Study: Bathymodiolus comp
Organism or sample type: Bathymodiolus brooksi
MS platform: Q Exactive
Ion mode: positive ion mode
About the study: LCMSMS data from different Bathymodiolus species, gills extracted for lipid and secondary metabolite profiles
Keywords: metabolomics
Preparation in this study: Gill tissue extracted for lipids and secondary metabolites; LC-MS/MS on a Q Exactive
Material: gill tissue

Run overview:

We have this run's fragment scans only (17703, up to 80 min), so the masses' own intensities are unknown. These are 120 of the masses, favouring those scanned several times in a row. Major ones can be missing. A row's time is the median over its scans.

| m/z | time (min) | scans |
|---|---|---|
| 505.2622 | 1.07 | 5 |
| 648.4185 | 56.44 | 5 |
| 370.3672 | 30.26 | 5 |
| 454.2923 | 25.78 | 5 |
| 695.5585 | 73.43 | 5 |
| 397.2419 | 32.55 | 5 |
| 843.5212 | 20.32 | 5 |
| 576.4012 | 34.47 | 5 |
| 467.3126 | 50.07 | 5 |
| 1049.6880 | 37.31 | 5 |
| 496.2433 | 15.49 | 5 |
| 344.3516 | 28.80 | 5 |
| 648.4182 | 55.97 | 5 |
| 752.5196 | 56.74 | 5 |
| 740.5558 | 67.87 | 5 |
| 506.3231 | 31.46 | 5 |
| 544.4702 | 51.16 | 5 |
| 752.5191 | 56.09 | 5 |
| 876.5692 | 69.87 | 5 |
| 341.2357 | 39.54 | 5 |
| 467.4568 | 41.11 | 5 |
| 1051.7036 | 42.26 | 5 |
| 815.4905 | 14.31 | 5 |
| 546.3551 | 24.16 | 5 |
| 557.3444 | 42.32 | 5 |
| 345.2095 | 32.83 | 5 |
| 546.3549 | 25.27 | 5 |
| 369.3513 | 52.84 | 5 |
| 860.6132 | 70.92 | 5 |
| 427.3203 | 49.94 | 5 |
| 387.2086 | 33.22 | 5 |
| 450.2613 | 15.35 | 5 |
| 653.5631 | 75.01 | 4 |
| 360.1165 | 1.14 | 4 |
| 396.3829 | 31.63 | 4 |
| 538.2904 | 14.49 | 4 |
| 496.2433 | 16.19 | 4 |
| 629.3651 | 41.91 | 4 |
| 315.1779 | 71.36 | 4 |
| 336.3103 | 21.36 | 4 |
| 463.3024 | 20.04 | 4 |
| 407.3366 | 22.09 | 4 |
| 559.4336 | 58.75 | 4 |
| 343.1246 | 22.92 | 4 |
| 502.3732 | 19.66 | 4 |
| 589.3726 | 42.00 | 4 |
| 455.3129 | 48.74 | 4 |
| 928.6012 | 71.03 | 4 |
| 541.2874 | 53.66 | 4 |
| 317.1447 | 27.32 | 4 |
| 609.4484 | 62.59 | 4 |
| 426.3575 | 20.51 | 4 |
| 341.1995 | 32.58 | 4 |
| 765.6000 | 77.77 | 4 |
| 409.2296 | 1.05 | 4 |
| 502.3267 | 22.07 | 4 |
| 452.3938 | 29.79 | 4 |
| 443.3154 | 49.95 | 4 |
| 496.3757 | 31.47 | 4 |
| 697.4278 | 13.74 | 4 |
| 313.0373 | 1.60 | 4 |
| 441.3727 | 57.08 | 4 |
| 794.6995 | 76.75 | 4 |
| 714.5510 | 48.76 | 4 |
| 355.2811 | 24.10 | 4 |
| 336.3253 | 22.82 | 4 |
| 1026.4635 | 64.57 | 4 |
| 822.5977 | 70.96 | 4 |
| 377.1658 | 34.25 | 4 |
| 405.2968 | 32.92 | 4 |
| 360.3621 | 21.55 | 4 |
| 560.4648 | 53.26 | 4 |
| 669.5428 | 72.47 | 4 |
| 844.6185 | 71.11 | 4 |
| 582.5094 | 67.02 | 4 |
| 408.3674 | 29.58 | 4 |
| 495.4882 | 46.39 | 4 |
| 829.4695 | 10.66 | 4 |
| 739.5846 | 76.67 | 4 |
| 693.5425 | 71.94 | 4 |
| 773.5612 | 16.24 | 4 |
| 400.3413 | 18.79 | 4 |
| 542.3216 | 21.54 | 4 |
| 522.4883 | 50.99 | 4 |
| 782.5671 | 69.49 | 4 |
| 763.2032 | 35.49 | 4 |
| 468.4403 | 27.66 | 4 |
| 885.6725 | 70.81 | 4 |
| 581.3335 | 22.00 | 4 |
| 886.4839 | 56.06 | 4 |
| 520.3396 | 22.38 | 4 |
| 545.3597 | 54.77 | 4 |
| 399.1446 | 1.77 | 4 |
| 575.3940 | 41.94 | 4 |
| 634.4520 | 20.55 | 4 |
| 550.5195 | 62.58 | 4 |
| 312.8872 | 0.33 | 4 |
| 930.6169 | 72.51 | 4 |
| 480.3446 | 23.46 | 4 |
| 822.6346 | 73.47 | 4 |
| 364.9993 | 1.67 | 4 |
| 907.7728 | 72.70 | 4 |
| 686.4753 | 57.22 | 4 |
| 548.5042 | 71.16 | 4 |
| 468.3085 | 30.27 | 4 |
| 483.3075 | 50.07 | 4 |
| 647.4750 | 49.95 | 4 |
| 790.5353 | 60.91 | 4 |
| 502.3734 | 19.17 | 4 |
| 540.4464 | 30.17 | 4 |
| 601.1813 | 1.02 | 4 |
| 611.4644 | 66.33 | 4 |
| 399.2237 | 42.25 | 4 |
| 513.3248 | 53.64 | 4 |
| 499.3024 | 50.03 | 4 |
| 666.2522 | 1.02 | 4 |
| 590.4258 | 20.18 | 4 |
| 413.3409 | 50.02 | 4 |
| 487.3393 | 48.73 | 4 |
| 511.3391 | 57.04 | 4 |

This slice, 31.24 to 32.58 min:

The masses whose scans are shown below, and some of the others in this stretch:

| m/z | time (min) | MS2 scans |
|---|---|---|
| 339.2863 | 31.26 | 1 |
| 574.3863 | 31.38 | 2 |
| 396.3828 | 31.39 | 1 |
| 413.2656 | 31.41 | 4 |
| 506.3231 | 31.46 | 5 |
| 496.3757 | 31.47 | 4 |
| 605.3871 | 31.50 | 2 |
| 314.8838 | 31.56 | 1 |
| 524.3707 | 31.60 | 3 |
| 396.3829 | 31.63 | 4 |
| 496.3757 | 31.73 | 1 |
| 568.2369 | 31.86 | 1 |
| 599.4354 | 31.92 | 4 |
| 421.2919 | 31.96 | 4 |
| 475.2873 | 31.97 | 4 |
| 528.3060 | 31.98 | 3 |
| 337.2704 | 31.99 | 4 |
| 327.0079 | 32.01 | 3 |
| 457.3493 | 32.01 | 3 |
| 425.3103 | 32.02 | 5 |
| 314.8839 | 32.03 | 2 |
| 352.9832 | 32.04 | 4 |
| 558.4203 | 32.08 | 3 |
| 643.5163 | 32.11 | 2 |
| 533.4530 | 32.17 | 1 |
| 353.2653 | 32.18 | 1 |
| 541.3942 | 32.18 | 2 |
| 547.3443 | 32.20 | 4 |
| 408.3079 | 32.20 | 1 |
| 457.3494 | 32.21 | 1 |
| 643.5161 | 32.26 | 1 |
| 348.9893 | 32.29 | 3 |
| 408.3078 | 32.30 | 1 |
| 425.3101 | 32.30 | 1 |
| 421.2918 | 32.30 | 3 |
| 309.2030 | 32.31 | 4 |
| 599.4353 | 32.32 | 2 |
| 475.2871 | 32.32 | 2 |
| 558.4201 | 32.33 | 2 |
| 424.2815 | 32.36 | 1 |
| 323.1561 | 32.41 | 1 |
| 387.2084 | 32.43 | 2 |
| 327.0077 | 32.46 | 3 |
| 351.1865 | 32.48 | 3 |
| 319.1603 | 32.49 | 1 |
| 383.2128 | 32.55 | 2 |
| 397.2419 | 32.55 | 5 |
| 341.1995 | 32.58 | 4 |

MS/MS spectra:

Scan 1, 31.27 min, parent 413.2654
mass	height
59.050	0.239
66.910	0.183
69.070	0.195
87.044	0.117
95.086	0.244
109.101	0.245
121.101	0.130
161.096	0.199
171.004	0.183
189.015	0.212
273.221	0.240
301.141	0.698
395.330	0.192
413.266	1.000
Best ion formula, uncertain: C24H38NaO4+.
Possible structures for C24H38O4 [M+Na]+ (probability): Diisooctyl phthalate, CC(C)CCCCCOC(=O)c1ccccc1C(=O)OCCCCCC(C)C: 10%; Dioctyl Phthalate, CCCCCCCCOC(=O)c1ccccc1C(=O)OCCCCCCCC: 7%; CCCCCCC(C)OC(=O)c1ccccc1C(=O)OC(C)CCCCCC: 7%; something else: 76%
Assigned peaks: m/z 413.266 C24H38NaO4+ precursor; m/z 273.221 C19H29O+ (loss of C5H9NaO3); m/z 189.015 C8H6NaO4+; m/z 161.096 C11H13O+; m/z 121.101 C9H13+; m/z 109.101 C8H13+; m/z 95.086 C7H11+; m/z 87.044 C4H7O2+; m/z 69.070 C5H9+; m/z 59.050 C3H7O+

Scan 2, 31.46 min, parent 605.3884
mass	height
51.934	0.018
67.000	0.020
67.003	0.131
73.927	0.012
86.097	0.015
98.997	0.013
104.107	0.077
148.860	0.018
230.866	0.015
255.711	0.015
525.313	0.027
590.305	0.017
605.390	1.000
By mass alone: 104.107 C5H14NO+, 86.097 C5H12N+. Often a marker: 104.107 (choline); isomers are possible. No formula scored well. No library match.

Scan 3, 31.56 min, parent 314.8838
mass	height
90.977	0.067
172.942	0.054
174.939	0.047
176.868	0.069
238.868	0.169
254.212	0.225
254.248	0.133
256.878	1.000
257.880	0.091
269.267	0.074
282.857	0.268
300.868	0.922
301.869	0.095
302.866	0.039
Reads as inorganic or metal-containing ion.

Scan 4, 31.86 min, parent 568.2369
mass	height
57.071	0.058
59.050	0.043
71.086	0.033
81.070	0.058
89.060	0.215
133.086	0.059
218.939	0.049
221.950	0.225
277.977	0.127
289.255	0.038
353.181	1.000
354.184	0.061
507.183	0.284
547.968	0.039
By mass alone: 133.086 C6H13O3+, 89.060 C4H9O2+, 81.070 C6H9+, 57.071 C4H9+. Often a marker: 89.060 (polyethylene glycol unit); isomers are possible. No formula scored well. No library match.

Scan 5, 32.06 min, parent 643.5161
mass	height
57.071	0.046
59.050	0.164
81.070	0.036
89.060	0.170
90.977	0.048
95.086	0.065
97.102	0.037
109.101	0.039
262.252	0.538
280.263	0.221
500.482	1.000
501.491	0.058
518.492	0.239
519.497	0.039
Composition C36H72N2O5P+; not identified further.

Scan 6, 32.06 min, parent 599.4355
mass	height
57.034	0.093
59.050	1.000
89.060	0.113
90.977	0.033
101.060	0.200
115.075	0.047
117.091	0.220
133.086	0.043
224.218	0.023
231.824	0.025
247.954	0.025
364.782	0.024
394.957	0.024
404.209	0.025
Tentatively CC(O)COC(C)COC(C)COC(C)COC(C)COCC(C)OCC(C)OCC(C)OCC(C)OCC(C)O or a related isomer (C30H62O11, [M+H]+). Class: Organooxygen compounds.
Assigned peaks: m/z 133.086 C6H13O3+; m/z 117.091 C6H13O2+; m/z 115.075 C6H11O2+; m/z 101.060 C5H9O2+; m/z 89.060 C4H9O2+; m/z 59.050 C3H7O+; m/z 57.034 C3H5O+

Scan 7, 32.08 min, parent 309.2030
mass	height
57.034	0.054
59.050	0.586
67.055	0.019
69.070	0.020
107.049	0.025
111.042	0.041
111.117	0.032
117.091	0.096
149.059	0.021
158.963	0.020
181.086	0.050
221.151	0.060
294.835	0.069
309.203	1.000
[M+Na]+ of C16H30O4; best candidate, uncertain: 2,2,4-Trimethyl-1,3-pentadienol diisobutyrate, CC(C)C(=O)OCC(C)(C)C(OC(=O)C(C)C)C(C)C.
Possible structures for C16H30O4 [M+Na]+ (probability): 2,2,4-Trimethyl-1,3-pentadienol diisobutyrate, CC(C)C(=O)OCC(C)(C)C(OC(=O)C(C)C)C(C)C: 52%; something else: 48%
Assigned peaks: m/z 309.203 C16H30NaO4+ precursor; m/z 117.091 C6H13O2+ (loss of C10H17NaO2); m/z 111.117 C8H15+ (loss of C8H15NaO4); m/z 111.042 C4H8NaO2+ (loss of C12H22O2); m/z 107.049 C7H7O+; m/z 59.050 C3H7O+; m/z 57.034 C3H5O+

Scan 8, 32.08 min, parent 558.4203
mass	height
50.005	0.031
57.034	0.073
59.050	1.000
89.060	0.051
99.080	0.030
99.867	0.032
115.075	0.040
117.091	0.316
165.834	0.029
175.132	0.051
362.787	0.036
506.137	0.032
[M+NH4]+ of C27H56O10; best candidate, uncertain: PPG (9), CC(O)COC(C)COC(C)COC(C)COC(C)COC(C)COC(C)COC(C)COC(C)CO. Class: Organooxygen compounds.
Possible structures for C27H56O10 [M+NH4]+ (probability): PPG (9), CC(O)COC(C)COC(C)COC(C)COC(C)COC(C)COC(C)COC(C)COC(C)CO: 58%; something else: 42%
Assigned peaks: m/z 117.091 C6H13O2+; m/z 89.060 C4H9O2+; m/z 59.050 C3H7O+; m/z 57.034 C3H5O+

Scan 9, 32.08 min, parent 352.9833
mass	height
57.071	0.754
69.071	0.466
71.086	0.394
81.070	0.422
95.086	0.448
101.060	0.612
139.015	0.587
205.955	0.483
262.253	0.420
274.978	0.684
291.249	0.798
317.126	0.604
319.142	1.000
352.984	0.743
By mass alone: 101.060 C5H9O2+, 95.086 C7H11+, 81.070 C6H9+, 71.086 C5H11+, 69.071 C5H9+, 57.071 C4H9+. No formula scored well. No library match.

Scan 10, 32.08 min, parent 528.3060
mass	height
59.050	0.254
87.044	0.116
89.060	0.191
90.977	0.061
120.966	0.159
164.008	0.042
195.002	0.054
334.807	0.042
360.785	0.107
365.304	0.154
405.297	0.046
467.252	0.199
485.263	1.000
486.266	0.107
Composition C25H48NNaO7P+; not identified further.

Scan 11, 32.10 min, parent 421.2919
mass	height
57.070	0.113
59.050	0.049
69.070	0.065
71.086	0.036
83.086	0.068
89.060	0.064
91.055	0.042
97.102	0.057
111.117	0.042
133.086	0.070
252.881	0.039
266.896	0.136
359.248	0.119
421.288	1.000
By mass alone: 133.086 C6H13O3+, 111.117 C8H15+, 97.102 C7H13+, 91.055 C7H7+, 89.060 C4H9O2+, 83.086 C6H11+, 71.086 C5H11+, 69.070 C5H9+, 59.050 C3H7O+, 57.070 C4H9+. Often a marker: 133.086 (polyethylene glycol unit), 91.055 (benzyl or tropylium), 89.060 (polyethylene glycol unit); isomers are possible. No formula scored well. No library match.

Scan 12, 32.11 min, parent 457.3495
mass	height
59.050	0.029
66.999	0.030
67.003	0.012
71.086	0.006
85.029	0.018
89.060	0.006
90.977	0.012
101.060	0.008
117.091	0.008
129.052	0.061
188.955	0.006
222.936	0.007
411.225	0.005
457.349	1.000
Ion C24H50NaO6+, likely [M+Na]+ of C24H50O6; structure open. A better scan would help confirm this.
Assigned peaks: m/z 457.349 C24H50NaO6+ precursor; m/z 129.052 C4H10NaO3+; m/z 117.091 C6H13O2+; m/z 101.060 C5H9O2+; m/z 85.029 C4H5O2+; m/z 71.086 C5H11+; m/z 59.050 C3H7O+

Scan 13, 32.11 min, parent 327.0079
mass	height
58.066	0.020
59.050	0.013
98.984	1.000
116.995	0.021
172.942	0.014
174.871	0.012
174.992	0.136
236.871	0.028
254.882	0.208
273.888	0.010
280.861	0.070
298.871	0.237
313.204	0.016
Best ion formula, uncertain: C9H19Cl3O4P+. Class: Organic phosphoric acids and derivatives.
Possible structures for C9H18Cl3O4P [M+H]+ (probability): Tris(1-chloro-2-propyl)phosphate, CC(CCl)OP(=O)(OC(C)CCl)OC(C)CCl: 22%; something else: 78%

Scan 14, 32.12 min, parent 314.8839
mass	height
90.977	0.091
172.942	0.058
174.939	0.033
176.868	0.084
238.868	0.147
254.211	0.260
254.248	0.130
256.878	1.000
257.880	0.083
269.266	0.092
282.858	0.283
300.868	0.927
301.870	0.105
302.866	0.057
Reads as inorganic or metal-containing ion.

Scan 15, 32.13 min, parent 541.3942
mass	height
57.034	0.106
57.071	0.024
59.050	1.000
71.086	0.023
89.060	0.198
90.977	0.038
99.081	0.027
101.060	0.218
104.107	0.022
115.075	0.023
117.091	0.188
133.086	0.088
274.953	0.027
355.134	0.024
Likely PPG (9), CC(O)COC(C)COC(C)COC(C)COC(C)COC(C)COC(C)COC(C)COC(C)CO or a close isomer (C27H56O10, [M+H]+). Class: Organooxygen compounds.
Possible structures for C27H56O10 [M+H]+ (probability): PPG (9), CC(O)COC(C)COC(C)COC(C)COC(C)COC(C)COC(C)COC(C)COC(C)CO: 36%; something else: 64%
Assigned peaks: m/z 133.086 C6H13O3+; m/z 117.091 C6H13O2+; m/z 101.060 C5H9O2+; m/z 89.060 C4H9O2+; m/z 59.050 C3H7O+; m/z 57.034 C3H5O+

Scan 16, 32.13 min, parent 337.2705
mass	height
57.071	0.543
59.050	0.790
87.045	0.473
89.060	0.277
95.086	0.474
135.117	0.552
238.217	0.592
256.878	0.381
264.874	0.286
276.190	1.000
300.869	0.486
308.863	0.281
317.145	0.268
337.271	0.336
By mass alone: 95.086 C7H11+, 89.060 C4H9O2+, 87.045 C4H7O2+, 57.071 C4H9+. Often a marker: 89.060 (polyethylene glycol unit); isomers are possible. No formula scored well. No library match.

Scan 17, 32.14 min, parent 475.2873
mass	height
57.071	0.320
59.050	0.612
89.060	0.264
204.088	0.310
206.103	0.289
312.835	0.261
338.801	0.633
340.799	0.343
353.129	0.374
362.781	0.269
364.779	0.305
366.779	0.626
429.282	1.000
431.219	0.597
Neutral losses: CH2O2 to 429.282. By mass alone: 89.060 C4H9O2+, 59.050 C3H7O+, 57.071 C4H9+. Often a marker: 89.060 (polyethylene glycol unit); isomers are possible. No formula scored well. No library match.

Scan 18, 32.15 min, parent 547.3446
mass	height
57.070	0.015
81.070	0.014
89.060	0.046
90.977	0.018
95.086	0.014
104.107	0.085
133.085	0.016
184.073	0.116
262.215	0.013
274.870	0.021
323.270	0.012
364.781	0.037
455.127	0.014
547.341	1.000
By mass alone: 104.107 C5H14NO+, 95.086 C7H11+, 89.060 C4H9O2+, 81.070 C6H9+, 57.070 C4H9+. Often a marker: 104.107 (choline), 89.060 (polyethylene glycol unit); isomers are possible. No formula scored well. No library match.

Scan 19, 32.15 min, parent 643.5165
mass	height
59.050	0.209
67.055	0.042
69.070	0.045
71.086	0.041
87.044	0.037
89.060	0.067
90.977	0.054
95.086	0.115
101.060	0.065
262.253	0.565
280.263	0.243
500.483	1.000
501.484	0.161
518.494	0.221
Tentatively CCCCCCCCCC=CCCC=CC(O)C(COP(=O)(O)CCN)NC(=O)CCCCCCCCCCCCCCC or a related isomer (C36H71N2O5P, [M+H]+). Class: Sphingolipids.
Possible structures for C36H71N2O5P [M+H]+ (probability): CCCCCCCCCC=CCCC=CC(O)C(COP(=O)(O)CCN)NC(=O)CCCCCCCCCCCCCCC: 37%; something else: 63%
Assigned peaks: m/z 518.494 C34H64NO2+ (loss of C2H8NO3P); m/z 500.483 C34H62NO+; m/z 101.060 C5H9O2+; m/z 95.086 C7H11+; m/z 71.086 C5H11+; m/z 69.070 C5H9+; m/z 67.055 C5H7+; m/z 59.050 C3H7O+

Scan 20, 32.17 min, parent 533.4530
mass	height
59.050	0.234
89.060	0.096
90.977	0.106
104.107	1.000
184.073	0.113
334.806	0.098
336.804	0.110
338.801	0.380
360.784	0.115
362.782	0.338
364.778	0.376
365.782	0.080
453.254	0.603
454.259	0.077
By mass alone: 104.107 C5H14NO+, 89.060 C4H9O2+, 59.050 C3H7O+. Often a marker: 104.107 (choline); isomers are possible. No formula scored well. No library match.

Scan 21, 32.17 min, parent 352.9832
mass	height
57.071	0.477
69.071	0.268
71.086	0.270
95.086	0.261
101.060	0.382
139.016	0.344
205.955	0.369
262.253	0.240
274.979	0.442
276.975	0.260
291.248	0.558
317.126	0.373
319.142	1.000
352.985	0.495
By mass alone: 101.060 C5H9O2+, 95.086 C7H11+, 71.086 C5H11+, 69.071 C5H9+. No formula scored well. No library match.

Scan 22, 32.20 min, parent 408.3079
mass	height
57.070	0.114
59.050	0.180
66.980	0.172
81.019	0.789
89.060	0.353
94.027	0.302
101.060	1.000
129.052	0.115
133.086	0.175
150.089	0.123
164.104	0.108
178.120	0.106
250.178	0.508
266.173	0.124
By mass alone: 101.060 C5H9O2+, 89.060 C4H9O2+, 59.050 C3H7O+, 57.070 C4H9+. Often a marker: 89.060 (polyethylene glycol unit); isomers are possible. No formula scored well. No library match.

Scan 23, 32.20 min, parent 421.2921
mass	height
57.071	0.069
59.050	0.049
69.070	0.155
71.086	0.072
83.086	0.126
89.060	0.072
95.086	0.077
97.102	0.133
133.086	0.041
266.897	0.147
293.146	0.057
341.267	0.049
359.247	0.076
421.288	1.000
By mass alone: 133.086 C6H13O3+, 97.102 C7H13+, 95.086 C7H11+, 89.060 C4H9O2+, 83.086 C6H11+, 71.086 C5H11+, 69.070 C5H9+, 57.071 C4H9+. Often a marker: 133.086 (polyethylene glycol unit), 89.060 (polyethylene glycol unit); isomers are possible. No formula scored well. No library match.

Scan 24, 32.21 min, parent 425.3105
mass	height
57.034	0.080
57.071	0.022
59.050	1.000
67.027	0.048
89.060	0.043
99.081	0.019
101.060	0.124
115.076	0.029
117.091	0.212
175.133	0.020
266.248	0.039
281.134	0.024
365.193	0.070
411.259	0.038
Likely PPG (7), CC(O)COC(C)COC(C)COC(C)COC(C)COC(C)COC(C)CO (C21H44O8, [M+H]+). Class: Organooxygen compounds.
Possible structures for C21H44O8 [M+H]+ (probability): PPG (7), CC(O)COC(C)COC(C)COC(C)COC(C)COC(C)COC(C)CO: 71%; something else: 29%
Assigned peaks: m/z 117.091 C6H13O2+; m/z 101.060 C5H9O2+; m/z 89.060 C4H9O2+ (piece *COC(C)CO); m/z 59.050 C3H7O+; m/z 57.034 C3H5O+

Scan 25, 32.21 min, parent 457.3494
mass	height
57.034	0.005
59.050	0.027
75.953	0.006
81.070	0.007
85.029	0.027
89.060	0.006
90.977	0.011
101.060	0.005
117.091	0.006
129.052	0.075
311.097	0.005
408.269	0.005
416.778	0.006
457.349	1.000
Ion C24H50NaO6+, likely [M+Na]+ of C24H50O6; structure open. A better scan would help confirm this.
Assigned peaks: m/z 457.349 C24H50NaO6+ precursor; m/z 129.052 C4H10NaO3+; m/z 117.091 C6H13O2+; m/z 101.060 C5H9O2+; m/z 85.029 C4H5O2+; m/z 81.070 C6H9+; m/z 59.050 C3H7O+; m/z 57.034 C3H5O+

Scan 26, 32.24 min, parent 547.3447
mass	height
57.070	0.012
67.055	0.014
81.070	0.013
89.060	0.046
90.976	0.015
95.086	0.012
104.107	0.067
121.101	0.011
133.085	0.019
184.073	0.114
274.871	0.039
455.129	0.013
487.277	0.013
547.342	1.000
By mass alone: 121.101 C9H13+, 95.086 C7H11+, 89.060 C4H9O2+, 81.070 C6H9+, 67.055 C5H7+, 57.070 C4H9+. Often a marker: 89.060 (polyethylene glycol unit); isomers are possible. No formula scored well. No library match.

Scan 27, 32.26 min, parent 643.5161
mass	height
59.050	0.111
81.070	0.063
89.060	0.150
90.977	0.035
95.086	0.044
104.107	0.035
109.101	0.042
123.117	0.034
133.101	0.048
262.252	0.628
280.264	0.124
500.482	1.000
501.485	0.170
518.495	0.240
Composition C36H72N2O5P+; not identified further.

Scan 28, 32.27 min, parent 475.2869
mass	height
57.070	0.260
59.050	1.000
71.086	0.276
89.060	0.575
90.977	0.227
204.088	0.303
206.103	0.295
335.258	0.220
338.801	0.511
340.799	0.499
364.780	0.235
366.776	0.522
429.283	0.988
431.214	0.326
Neutral losses: CH2O2 to 429.283. By mass alone: 89.060 C4H9O2+, 71.086 C5H11+, 59.050 C3H7O+, 57.070 C4H9+. Often a marker: 89.060 (polyethylene glycol unit); isomers are possible. Ranked ion formulas (unconfirmed): C28H43O4S+, score 0.21. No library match.

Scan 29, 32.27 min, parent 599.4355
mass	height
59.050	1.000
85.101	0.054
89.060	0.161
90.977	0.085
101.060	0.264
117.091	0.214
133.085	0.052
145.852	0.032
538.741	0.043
Tentatively CC(O)COC(C)COC(C)COC(C)COC(C)COCC(C)OCC(C)OCC(C)OCC(C)OCC(C)O or a related isomer (C30H62O11, [M+H]+). Class: Organooxygen compounds.
Assigned peaks: m/z 133.085 C6H13O3+; m/z 117.091 C6H13O2+; m/z 101.060 C5H9O2+; m/z 89.060 C4H9O2+; m/z 85.101 C6H13+; m/z 59.050 C3H7O+

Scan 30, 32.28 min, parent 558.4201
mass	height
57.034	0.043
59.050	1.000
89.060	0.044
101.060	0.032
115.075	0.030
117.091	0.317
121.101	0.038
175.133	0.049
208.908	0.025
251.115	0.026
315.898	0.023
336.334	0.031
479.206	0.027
[M+NH4]+ of C27H56O10; best candidate, uncertain: PPG (9), CC(O)COC(C)COC(C)COC(C)COC(C)COC(C)COC(C)COC(C)COC(C)CO. Class: Organooxygen compounds.
Possible structures for C27H56O10 [M+NH4]+ (probability): PPG (9), CC(O)COC(C)COC(C)COC(C)COC(C)COC(C)COC(C)COC(C)COC(C)CO: 58%; something else: 42%
Assigned peaks: m/z 175.133 C9H19O3+; m/z 117.091 C6H13O2+; m/z 89.060 C4H9O2+; m/z 59.050 C3H7O+; m/z 57.034 C3H5O+

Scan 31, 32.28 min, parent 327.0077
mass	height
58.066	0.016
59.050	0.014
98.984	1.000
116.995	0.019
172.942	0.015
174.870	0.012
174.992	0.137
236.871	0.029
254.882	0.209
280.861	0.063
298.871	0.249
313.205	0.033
Best ion formula, uncertain: C9H19Cl3O4P+. Class: Organic phosphoric acids and derivatives.
Possible structures for C9H18Cl3O4P [M+H]+ (probability): Tris(1-chloro-2-propyl)phosphate, CC(CCl)OP(=O)(OC(C)CCl)OC(C)CCl: 22%; something else: 78%

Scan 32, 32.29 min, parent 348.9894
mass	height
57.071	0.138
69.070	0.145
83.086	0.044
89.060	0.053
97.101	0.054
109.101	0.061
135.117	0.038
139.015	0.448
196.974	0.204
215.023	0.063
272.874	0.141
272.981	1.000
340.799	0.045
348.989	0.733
By mass alone: 109.101 C8H13+, 97.101 C7H13+, 89.060 C4H9O2+, 69.070 C5H9+, 57.071 C4H9+. No formula scored well. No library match.

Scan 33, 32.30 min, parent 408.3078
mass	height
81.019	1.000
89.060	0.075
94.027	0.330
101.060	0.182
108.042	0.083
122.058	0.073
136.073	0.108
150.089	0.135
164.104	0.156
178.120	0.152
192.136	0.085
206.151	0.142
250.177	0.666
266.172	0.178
By mass alone: 101.060 C5H9O2+, 89.060 C4H9O2+. No formula scored well. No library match.

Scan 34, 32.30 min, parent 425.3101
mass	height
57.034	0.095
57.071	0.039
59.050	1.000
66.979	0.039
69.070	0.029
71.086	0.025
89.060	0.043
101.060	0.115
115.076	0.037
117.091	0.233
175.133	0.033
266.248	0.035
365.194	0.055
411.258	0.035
Likely PPG (7), CC(O)COC(C)COC(C)COC(C)COC(C)COC(C)COC(C)CO (C21H44O8, [M+H]+). Class: Organooxygen compounds.
Possible structures for C21H44O8 [M+H]+ (probability): PPG (7), CC(O)COC(C)COC(C)COC(C)COC(C)COC(C)COC(C)CO: 71%; something else: 29%
Assigned peaks: m/z 117.091 C6H13O2+; m/z 101.060 C5H9O2+; m/z 89.060 C4H9O2+ (piece *COC(C)CO); m/z 59.050 C3H7O+; m/z 57.034 C3H5O+

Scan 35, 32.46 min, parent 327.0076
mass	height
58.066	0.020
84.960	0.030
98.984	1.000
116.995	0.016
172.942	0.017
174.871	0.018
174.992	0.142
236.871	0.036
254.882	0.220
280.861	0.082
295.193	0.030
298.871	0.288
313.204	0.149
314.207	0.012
Best ion formula, uncertain: C9H19Cl3O4P+. Class: Organic phosphoric acids and derivatives.
Possible structures for C9H18Cl3O4P [M+H]+ (probability): Tris(1-chloro-2-propyl)phosphate, CC(CCl)OP(=O)(OC(C)CCl)OC(C)CCl: 22%; something else: 78%

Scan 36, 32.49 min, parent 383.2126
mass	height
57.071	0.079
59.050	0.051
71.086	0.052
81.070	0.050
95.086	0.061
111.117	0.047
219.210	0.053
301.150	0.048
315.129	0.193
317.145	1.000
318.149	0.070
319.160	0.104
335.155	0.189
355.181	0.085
By mass alone: 95.086 C7H11+, 71.086 C5H11+, 59.050 C3H7O+, 57.071 C4H9+. No formula scored well. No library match.

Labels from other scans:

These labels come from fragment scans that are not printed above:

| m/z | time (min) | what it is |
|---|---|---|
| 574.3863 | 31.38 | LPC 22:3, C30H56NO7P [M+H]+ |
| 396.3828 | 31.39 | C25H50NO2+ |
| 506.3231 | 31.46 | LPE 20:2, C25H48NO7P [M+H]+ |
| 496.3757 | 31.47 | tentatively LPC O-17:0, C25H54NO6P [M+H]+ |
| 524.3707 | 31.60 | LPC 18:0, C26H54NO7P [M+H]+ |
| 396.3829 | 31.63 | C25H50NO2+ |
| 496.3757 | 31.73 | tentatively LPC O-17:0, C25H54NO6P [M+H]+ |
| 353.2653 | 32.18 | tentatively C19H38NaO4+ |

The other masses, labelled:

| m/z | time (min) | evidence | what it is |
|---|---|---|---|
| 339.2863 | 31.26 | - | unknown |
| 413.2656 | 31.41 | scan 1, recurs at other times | tentatively C24H38NaO4+ (perhaps background, or a peak's tail) |
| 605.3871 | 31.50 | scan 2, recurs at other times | unknown (perhaps background, or a peak's tail) |
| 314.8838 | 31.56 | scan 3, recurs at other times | probably an inorganic or metal-containing ion (perhaps background, or a peak's tail) |
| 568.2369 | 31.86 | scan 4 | unknown |
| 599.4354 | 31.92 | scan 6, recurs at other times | tentatively CC(O)COC(C)COC(C)COC(C)COC(C)COCC(C)OCC(C)OCC(C)OCC(C)OCC(C)O or an isomer, C30H62O11 [M+H]+, usually a lab contaminant (perhaps background, or a peak's tail) |
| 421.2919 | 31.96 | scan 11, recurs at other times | unknown (perhaps background, or a peak's tail) |
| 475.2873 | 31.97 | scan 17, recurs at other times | unknown (perhaps background, or a peak's tail) |
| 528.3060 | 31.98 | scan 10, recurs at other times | probably C25H48NNaO7P+ (perhaps background, or a peak's tail) |
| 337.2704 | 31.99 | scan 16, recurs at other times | unknown (perhaps background, or a peak's tail) |
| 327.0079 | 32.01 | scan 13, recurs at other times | tentatively C9H19Cl3O4P+ (perhaps background, or a peak's tail) |
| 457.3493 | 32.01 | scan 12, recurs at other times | probably C24H50O6 [M+Na]+ (perhaps background, or a peak's tail) |
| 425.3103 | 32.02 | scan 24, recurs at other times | likely PPG (7), C21H44O8 [M+H]+, usually a lab contaminant (perhaps background, or a peak's tail) |
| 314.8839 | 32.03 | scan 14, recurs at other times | probably an inorganic or metal-containing ion (perhaps background, or a peak's tail) |
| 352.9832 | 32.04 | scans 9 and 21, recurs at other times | unknown (perhaps background, or a peak's tail) |
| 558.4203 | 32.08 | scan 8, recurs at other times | tentatively PPG (9), C27H56O10 [M+NH4]+, usually a lab contaminant (perhaps background, or a peak's tail) |
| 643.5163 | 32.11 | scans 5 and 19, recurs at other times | tentatively CCCCCCCCCC=CCCC=CC(O)C(COP(=O)(O)CCN)NC(=O)CCCCCCCCCCCCCCC or an isomer, C36H71N2O5P [M+H]+ (perhaps background, or a peak's tail) |
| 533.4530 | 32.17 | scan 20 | unknown |
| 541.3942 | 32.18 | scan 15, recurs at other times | likely PPG (9) or an isomer, C27H56O10 [M+H]+, usually a lab contaminant (perhaps background, or a peak's tail) |
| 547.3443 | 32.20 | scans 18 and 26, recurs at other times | unknown (perhaps background, or a peak's tail) |
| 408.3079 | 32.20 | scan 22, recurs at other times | unknown (perhaps background, or a peak's tail) |
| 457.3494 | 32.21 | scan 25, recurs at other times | probably C24H50O6 [M+Na]+ (perhaps background, or a peak's tail) |
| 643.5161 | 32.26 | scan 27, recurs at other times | probably C36H72N2O5P+ (perhaps background, or a peak's tail) |
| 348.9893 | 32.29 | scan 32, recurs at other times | unknown (perhaps background, or a peak's tail) |
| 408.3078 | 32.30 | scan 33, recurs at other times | unknown (perhaps background, or a peak's tail) |
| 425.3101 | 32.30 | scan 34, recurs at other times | likely PPG (7), C21H44O8 [M+H]+, usually a lab contaminant (perhaps background, or a peak's tail) |
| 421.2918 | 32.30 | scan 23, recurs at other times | unknown (perhaps background, or a peak's tail) |
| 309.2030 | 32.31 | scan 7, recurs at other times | tentatively 2,2,4-Trimethyl-1,3-pentadienol diisobutyrate, C16H30O4 [M+Na]+, usually a lab contaminant (perhaps background, or a peak's tail) |
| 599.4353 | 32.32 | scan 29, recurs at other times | tentatively CC(O)COC(C)COC(C)COC(C)COC(C)COCC(C)OCC(C)OCC(C)OCC(C)OCC(C)O or an isomer, C30H62O11 [M+H]+, usually a lab contaminant (perhaps background, or a peak's tail) |
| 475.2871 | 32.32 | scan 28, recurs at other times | unknown (perhaps background, or a peak's tail) |
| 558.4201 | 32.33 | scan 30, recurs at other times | tentatively PPG (9), C27H56O10 [M+NH4]+, usually a lab contaminant (perhaps background, or a peak's tail) |
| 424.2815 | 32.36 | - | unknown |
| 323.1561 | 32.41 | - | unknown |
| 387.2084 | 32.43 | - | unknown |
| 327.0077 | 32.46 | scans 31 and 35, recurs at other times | tentatively C9H19Cl3O4P+ (perhaps background, or a peak's tail) |
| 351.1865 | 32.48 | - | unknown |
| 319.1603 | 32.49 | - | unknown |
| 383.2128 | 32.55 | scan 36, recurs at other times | unknown (perhaps background, or a peak's tail) |
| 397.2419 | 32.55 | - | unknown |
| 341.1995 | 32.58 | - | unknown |